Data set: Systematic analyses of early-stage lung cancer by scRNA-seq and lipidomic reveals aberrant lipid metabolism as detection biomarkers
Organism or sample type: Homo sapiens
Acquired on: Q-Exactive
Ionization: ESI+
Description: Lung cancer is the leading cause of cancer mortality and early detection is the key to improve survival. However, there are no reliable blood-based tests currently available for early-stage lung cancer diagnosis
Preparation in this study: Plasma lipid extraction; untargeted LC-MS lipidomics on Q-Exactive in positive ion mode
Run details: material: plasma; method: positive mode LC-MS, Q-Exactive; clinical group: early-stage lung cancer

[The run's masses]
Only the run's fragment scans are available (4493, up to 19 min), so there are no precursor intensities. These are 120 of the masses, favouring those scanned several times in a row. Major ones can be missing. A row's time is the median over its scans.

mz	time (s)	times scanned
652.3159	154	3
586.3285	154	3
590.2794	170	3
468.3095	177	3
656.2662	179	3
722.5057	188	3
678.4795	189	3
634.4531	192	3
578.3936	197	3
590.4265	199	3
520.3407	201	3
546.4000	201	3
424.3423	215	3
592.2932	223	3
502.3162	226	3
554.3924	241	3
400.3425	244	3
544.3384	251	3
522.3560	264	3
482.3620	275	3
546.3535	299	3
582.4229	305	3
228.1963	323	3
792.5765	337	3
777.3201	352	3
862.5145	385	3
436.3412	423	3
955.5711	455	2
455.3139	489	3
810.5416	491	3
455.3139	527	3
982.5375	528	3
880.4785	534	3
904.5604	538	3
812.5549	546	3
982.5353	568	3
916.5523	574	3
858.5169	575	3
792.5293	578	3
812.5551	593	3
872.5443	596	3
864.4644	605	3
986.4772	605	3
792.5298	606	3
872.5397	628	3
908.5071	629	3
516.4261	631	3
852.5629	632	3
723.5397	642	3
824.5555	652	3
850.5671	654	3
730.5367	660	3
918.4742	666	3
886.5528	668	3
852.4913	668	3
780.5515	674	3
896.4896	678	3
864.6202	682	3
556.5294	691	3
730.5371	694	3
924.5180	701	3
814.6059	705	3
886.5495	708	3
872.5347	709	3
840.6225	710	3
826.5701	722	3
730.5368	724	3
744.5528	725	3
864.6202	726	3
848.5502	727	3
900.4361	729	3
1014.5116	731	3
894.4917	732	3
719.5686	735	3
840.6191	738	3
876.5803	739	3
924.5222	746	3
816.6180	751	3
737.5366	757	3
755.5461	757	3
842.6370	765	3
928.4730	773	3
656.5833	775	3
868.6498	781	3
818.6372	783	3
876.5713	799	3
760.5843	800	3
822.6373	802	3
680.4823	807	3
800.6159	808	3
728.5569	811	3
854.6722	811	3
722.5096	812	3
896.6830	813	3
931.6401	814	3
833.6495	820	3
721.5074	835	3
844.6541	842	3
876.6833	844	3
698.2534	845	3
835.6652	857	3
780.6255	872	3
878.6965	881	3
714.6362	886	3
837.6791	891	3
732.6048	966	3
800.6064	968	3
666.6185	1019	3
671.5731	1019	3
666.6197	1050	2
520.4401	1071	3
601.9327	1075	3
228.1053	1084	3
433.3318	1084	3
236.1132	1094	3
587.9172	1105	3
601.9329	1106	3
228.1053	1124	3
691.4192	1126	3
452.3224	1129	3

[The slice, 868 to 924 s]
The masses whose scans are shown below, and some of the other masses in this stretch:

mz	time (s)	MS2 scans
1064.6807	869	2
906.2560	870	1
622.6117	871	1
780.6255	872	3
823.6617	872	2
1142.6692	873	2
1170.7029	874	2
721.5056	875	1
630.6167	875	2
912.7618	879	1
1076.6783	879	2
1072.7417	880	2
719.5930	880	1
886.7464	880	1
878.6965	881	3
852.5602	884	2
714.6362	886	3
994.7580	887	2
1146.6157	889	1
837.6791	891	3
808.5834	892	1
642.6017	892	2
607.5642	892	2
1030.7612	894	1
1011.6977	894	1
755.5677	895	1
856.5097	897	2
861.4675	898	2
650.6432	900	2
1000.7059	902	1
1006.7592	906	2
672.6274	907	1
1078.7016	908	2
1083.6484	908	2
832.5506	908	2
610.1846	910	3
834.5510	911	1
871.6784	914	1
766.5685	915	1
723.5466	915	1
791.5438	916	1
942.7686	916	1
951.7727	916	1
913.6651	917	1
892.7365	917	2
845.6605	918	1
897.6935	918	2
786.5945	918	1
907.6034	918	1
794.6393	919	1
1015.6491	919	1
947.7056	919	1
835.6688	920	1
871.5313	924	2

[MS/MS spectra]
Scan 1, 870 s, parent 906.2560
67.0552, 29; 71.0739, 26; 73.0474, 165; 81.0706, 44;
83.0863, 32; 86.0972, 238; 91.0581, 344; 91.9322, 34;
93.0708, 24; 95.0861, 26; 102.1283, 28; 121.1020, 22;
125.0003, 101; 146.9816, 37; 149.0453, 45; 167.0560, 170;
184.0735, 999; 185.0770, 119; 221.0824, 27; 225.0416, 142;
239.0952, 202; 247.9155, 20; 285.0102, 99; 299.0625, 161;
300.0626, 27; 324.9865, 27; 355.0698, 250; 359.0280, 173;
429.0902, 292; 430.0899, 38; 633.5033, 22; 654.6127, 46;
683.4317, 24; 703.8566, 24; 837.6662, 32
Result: Likely siloxane background ion. This scan alone may not settle the call.

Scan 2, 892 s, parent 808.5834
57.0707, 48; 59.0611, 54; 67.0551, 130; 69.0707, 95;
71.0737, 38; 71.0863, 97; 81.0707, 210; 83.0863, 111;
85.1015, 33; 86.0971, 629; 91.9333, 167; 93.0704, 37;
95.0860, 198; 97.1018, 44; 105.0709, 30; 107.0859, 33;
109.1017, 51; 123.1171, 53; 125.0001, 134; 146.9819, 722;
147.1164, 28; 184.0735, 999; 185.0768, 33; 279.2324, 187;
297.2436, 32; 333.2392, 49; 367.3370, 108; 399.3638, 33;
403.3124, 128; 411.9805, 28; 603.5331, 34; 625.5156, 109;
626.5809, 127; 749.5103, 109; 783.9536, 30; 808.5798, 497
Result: Tentative composition C44H84NNaO8P+. Likely class: Glycerophospholipids.
Peaks:
  808.5798 C44H84NNaO8P+ (precursor)
  749.5103 C41H75NaO8P+ (C3H9N lost)
  146.9819 C2H5NaO4P+
  123.1171 C9H15+
  109.1017 C8H13+
  97.1018 C7H13+
  95.0860 C7H11+
  86.0971 C5H12N+
  83.0863 C6H11+
  81.0707 C6H9+
  71.0863 C5H11+
  69.0707 C5H9+
  67.0551 C5H7+
  57.0707 C4H9+

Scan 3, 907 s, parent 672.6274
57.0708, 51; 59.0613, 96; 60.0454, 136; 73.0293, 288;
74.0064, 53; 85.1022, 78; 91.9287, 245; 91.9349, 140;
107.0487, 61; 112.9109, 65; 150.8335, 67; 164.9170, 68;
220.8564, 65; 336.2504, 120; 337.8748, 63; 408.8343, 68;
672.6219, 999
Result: Composition C42H83NNaO3+; not identified further. This ion alone may not settle the call.

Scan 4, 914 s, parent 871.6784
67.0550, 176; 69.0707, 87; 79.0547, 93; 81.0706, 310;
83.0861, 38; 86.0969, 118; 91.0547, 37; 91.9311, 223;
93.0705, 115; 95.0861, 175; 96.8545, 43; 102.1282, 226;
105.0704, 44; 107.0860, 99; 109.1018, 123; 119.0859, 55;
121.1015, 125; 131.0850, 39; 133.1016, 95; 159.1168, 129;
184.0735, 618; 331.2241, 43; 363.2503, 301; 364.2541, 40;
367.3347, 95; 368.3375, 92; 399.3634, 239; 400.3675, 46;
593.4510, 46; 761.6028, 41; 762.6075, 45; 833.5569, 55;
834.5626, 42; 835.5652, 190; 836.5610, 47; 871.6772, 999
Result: By mass alone: 102.1282 C6H16N+, 86.0969 C5H12N+, 83.0861 C6H11+, 81.0706 C6H9+, 69.0707 C5H9+, 67.0550 C5H7+.

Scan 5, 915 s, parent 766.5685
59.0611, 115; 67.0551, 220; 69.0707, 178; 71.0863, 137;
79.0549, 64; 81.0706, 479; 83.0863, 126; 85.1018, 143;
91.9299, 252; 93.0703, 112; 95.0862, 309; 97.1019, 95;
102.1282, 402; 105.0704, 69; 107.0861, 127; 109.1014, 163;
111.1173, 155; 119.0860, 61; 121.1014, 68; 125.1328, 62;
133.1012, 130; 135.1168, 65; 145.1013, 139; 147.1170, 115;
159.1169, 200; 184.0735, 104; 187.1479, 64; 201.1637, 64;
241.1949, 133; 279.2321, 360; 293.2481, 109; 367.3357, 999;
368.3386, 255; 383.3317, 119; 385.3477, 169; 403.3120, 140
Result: Tentative composition C51H76NO4+. This spectrum alone may not be enough to confirm it.
Peaks:
  385.3477 C27H45O+
  383.3317 C27H43O+
  367.3357 C27H43+
  293.2481 C19H33O2+
  279.2321 C18H31O2+
  241.1949 C18H25+
  201.1637 C15H21+
  187.1479 C14H19+
  159.1169 C12H15+
  147.1170 C11H15+
  145.1013 C11H13+
  135.1168 C10H15+
  133.1012 C10H13+
  125.1328 C9H17+
  121.1014 C9H13+
  119.0860 C9H11+
  111.1173 C8H15+
  109.1014 C8H13+
  107.0861 C8H11+
  105.0704 C8H9+
  97.1019 C7H13+
  95.0862 C7H11+
  93.0703 C7H9+
  85.1018 C6H13+
  83.0863 C6H11+
  81.0706 C6H9+
  79.0549 C6H7+
  71.0863 C5H11+
  69.0707 C5H9+
  67.0551 C5H7+

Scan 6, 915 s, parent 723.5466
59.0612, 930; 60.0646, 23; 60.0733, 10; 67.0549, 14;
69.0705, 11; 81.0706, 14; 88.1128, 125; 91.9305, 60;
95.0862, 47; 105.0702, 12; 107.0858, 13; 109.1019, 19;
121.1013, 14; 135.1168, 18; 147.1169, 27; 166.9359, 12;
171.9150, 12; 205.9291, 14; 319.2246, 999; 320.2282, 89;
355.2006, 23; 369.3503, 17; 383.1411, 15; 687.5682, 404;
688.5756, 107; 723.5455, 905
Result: Losses from the precursor: HCl to 687.5682. By mass alone: 88.1128 C5H14N+, 59.0612 C2H7N2+.

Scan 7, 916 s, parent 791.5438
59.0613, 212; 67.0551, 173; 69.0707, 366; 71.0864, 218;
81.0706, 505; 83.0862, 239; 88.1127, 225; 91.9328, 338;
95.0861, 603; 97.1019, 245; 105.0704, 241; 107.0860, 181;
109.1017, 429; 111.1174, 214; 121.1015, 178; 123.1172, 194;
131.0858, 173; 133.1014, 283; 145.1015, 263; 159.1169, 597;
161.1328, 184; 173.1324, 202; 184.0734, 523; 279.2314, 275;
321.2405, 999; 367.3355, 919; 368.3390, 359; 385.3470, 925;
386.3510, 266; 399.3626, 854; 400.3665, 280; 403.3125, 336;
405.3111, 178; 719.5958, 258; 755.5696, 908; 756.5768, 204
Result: Losses from the precursor: HCl to 755.5696. By mass alone: 111.1174 C8H15+, 97.1019 C7H13+, 88.1127 C5H14N+, 83.0862 C6H11+, 81.0706 C6H9+, 71.0864 C5H11+, 69.0707 C5H9+, 67.0551 C5H7+, 59.0613 C2H7N2+.

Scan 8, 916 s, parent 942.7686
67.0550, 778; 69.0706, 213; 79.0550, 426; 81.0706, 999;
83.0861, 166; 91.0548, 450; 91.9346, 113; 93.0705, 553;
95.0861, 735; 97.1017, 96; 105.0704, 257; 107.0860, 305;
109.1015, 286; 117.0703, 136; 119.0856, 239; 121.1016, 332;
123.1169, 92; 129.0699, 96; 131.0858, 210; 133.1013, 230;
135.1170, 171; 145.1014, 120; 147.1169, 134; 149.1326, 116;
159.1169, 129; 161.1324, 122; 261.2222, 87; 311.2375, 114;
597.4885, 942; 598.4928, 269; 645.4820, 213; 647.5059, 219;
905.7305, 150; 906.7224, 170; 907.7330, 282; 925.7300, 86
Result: Tentative composition C56H105NNaO8+. This ion alone may not settle the call.
Peaks:
  597.4885 C37H66NaO4+
  149.1326 C11H17+
  147.1169 C11H15+
  145.1014 C11H13+
  135.1170 C10H15+
  133.1013 C10H13+
  131.0858 C10H11+
  129.0699 C10H9+
  123.1169 C9H15+
  121.1016 C9H13+
  119.0856 C9H11+
  117.0703 C9H9+
  109.1015 C8H13+
  107.0860 C8H11+
  105.0704 C8H9+
  97.1017 C7H13+
  95.0861 C7H11+
  93.0705 C7H9+
  91.0548 C7H7+
  83.0861 C6H11+
  81.0706 C6H9+
  79.0550 C6H7+
  69.0706 C5H9+
  67.0550 C5H7+

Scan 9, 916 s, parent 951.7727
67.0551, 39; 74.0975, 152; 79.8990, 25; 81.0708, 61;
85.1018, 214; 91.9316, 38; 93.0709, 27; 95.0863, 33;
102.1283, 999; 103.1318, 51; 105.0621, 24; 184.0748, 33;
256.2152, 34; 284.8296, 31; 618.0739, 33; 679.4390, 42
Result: Tentative composition C59H103N2O7+. This ion alone may not settle the call.
Peaks:
  102.1283 C6H16N+
  85.1018 C6H13+
  81.0708 C6H9+
  74.0975 C4H12N+

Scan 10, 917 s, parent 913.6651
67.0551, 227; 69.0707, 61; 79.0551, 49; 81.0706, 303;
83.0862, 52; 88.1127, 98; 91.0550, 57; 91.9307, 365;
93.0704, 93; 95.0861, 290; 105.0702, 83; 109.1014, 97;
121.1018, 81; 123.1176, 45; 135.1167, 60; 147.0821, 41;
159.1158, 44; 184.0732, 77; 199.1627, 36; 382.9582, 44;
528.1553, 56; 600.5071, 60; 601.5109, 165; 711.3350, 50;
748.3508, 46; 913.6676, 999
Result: Tentative composition C57H94KO6+. Likely class: Glycerolipids. This ion alone may not settle the call.
Peaks:
  913.6676 C57H94KO6+ (precursor)
  601.5109 C41H70K+
  147.0821 C10H11O+
  135.1167 C10H15+
  123.1176 C9H15+
  121.1018 C9H13+
  109.1014 C8H13+
  105.0702 C8H9+
  95.0861 C7H11+
  93.0704 C7H9+
  91.0550 C7H7+
  83.0862 C6H11+
  81.0706 C6H9+
  79.0551 C6H7+
  69.0707 C5H9+
  67.0551 C5H7+

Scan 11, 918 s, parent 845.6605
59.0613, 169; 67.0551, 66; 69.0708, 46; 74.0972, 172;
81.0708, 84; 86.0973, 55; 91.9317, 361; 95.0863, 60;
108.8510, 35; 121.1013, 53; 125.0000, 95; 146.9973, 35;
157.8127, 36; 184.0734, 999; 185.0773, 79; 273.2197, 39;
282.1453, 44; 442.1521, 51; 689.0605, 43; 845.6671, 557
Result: By mass alone: 95.0863 C7H11+, 86.0973 C5H12N+, 81.0708 C6H9+, 74.0972 C4H12N+, 67.0551 C5H7+, 59.0613 C2H7N2+.

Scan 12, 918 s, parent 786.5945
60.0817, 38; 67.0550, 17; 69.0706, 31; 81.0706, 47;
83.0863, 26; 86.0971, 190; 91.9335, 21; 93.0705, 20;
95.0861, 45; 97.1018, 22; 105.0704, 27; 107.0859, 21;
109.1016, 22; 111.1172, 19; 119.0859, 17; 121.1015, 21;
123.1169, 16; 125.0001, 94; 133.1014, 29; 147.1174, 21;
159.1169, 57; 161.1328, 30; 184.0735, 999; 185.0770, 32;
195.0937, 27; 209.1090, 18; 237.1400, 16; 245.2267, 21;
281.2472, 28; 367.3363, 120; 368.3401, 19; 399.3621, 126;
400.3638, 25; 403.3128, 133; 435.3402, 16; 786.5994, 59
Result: Tentative composition C44H85NO8P+. Likely class: Glycerophospholipids. This scan alone may not settle the call.
Peaks:
  786.5994 C44H85NO8P+ (precursor)
  399.3621 C28H47O+
  367.3363 C27H43+
  184.0735 C5H15NO4P+
  159.1169 C12H15+
  125.0001 C2H6O4P+
  95.0861 C7H11+
  86.0971 C5H12N+
  81.0706 C6H9+

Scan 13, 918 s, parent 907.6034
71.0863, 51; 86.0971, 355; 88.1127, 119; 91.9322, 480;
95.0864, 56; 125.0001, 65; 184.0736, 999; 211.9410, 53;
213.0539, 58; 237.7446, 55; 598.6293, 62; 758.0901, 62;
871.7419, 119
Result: By mass alone: 95.0864 C7H11+, 88.1127 C5H14N+, 86.0971 C5H12N+, 71.0863 C5H11+.

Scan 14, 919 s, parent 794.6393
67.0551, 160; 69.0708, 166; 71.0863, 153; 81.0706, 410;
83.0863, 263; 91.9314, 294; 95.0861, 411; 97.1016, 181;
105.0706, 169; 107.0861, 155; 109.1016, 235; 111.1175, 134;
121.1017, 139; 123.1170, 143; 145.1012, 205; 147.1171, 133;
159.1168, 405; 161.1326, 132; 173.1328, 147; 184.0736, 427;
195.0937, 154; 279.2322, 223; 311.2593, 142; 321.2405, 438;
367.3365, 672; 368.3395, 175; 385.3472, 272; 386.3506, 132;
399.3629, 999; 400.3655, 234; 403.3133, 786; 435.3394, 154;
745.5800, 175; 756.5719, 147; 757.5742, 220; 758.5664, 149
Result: By mass alone: 111.1175 C8H15+, 97.1016 C7H13+, 83.0863 C6H11+, 81.0706 C6H9+, 71.0863 C5H11+, 69.0708 C5H9+, 67.0551 C5H7+.

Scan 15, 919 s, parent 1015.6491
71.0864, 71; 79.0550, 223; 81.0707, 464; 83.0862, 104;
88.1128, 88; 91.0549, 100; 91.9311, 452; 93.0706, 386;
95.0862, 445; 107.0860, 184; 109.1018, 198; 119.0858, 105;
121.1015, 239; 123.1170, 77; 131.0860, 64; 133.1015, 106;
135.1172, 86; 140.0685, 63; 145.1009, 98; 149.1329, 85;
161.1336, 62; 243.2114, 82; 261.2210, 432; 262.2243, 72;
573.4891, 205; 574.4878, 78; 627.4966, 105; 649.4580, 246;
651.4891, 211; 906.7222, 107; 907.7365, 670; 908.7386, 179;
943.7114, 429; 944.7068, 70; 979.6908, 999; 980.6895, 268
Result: By mass alone: 161.1336 C12H17+, 93.0706 C7H9+, 91.0549 C7H7+, 88.1128 C5H14N+, 83.0862 C6H11+, 81.0707 C6H9+, 79.0550 C6H7+, 71.0864 C5H11+.

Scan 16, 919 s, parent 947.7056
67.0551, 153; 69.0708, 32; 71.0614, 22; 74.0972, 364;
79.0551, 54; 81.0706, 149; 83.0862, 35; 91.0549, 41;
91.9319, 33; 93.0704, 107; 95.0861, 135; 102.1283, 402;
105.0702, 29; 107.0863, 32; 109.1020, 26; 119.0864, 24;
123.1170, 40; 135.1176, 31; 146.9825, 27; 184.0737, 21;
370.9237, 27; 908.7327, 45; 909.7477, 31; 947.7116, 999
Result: Composition C61H96NaO6+; not identified further. This ion alone may not settle the call.

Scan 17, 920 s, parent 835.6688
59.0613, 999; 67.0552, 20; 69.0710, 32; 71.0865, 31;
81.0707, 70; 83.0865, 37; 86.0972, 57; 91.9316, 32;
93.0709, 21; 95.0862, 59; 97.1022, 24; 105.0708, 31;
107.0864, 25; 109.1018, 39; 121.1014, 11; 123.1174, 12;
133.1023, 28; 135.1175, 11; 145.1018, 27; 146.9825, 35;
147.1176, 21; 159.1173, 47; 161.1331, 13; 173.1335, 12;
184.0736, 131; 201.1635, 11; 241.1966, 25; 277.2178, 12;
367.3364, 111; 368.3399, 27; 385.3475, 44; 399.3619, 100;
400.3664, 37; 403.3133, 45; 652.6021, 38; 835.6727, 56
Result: Likely the lipid SM 42:2;O2 (C47H93N2O6P, [M+Na]+). This ion alone may not settle the call.
Peaks:
  835.6727 C47H93N2NaO6P+ (precursor)
  159.1173 C12H15+
  95.0862 C7H11+
  86.0972 C5H12N+
  81.0707 C6H9+
  59.0613 C2H7N2+

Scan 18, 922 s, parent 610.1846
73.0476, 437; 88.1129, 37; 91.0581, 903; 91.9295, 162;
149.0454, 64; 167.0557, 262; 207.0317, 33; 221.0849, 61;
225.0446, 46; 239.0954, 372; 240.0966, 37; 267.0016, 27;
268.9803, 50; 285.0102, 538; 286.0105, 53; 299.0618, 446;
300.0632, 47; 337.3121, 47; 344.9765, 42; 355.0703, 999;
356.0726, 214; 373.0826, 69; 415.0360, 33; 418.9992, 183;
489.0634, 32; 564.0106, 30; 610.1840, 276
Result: Likely siloxane background ion.

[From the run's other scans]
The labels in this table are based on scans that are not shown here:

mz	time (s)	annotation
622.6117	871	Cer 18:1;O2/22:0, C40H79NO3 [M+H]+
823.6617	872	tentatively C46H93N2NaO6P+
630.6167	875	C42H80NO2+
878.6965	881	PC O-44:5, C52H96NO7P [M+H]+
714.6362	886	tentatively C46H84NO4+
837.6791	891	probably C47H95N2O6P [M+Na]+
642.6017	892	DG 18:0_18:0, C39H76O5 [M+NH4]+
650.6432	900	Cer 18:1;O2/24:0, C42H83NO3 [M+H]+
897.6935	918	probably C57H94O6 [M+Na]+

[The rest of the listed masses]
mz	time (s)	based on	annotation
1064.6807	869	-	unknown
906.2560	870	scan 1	probably a siloxane background ion
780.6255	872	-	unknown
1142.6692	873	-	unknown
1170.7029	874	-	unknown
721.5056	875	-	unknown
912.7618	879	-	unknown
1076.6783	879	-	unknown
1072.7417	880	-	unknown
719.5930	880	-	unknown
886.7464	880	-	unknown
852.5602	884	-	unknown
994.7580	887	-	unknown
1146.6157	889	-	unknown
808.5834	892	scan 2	tentatively C44H84NNaO8P+
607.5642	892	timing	probably [M+H-H2O]+ of the molecule that gives 642.6017 (DG 18:0_18:0)
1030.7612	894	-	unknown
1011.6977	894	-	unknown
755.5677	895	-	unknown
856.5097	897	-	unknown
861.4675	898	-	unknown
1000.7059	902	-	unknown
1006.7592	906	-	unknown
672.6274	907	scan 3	probably C42H83NNaO3+
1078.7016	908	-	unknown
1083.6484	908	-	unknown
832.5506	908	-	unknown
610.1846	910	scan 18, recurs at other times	probably a siloxane background ion (perhaps background, or a peak's tail)
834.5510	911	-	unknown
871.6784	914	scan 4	unknown
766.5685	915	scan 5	tentatively C51H76NO4+
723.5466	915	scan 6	unknown
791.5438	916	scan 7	unknown
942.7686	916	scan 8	tentatively C56H105NNaO8+
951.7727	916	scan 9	tentatively C59H103N2O7+
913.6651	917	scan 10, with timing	probably [M+K]+ of the molecule that gives 897.6935 (C57H94O6)
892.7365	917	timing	probably [M+NH4]+ of the molecule that gives 897.6935 (C57H94O6)
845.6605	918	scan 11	unknown
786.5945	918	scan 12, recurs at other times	tentatively C44H85NO8P+ (perhaps background, or a peak's tail)
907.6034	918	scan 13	unknown
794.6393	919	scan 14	unknown
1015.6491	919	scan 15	unknown
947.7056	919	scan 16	probably C61H96NaO6+
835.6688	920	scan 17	likely SM 42:2;O2, C47H93N2O6P [M+Na]+
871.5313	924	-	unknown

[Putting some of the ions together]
- At 892 s, 2 masses probably come from one molecule, DG 18:0_18:0 (C39H76O5): 642.6017 [M+NH4]+ and 607.5642 [M+H-H2O]+.
- At 918 s, 3 masses probably come from one molecule, C57H94O6: 897.6935 [M+Na]+, 892.7365 [M+NH4]+ and 913.6651 [M+K]+.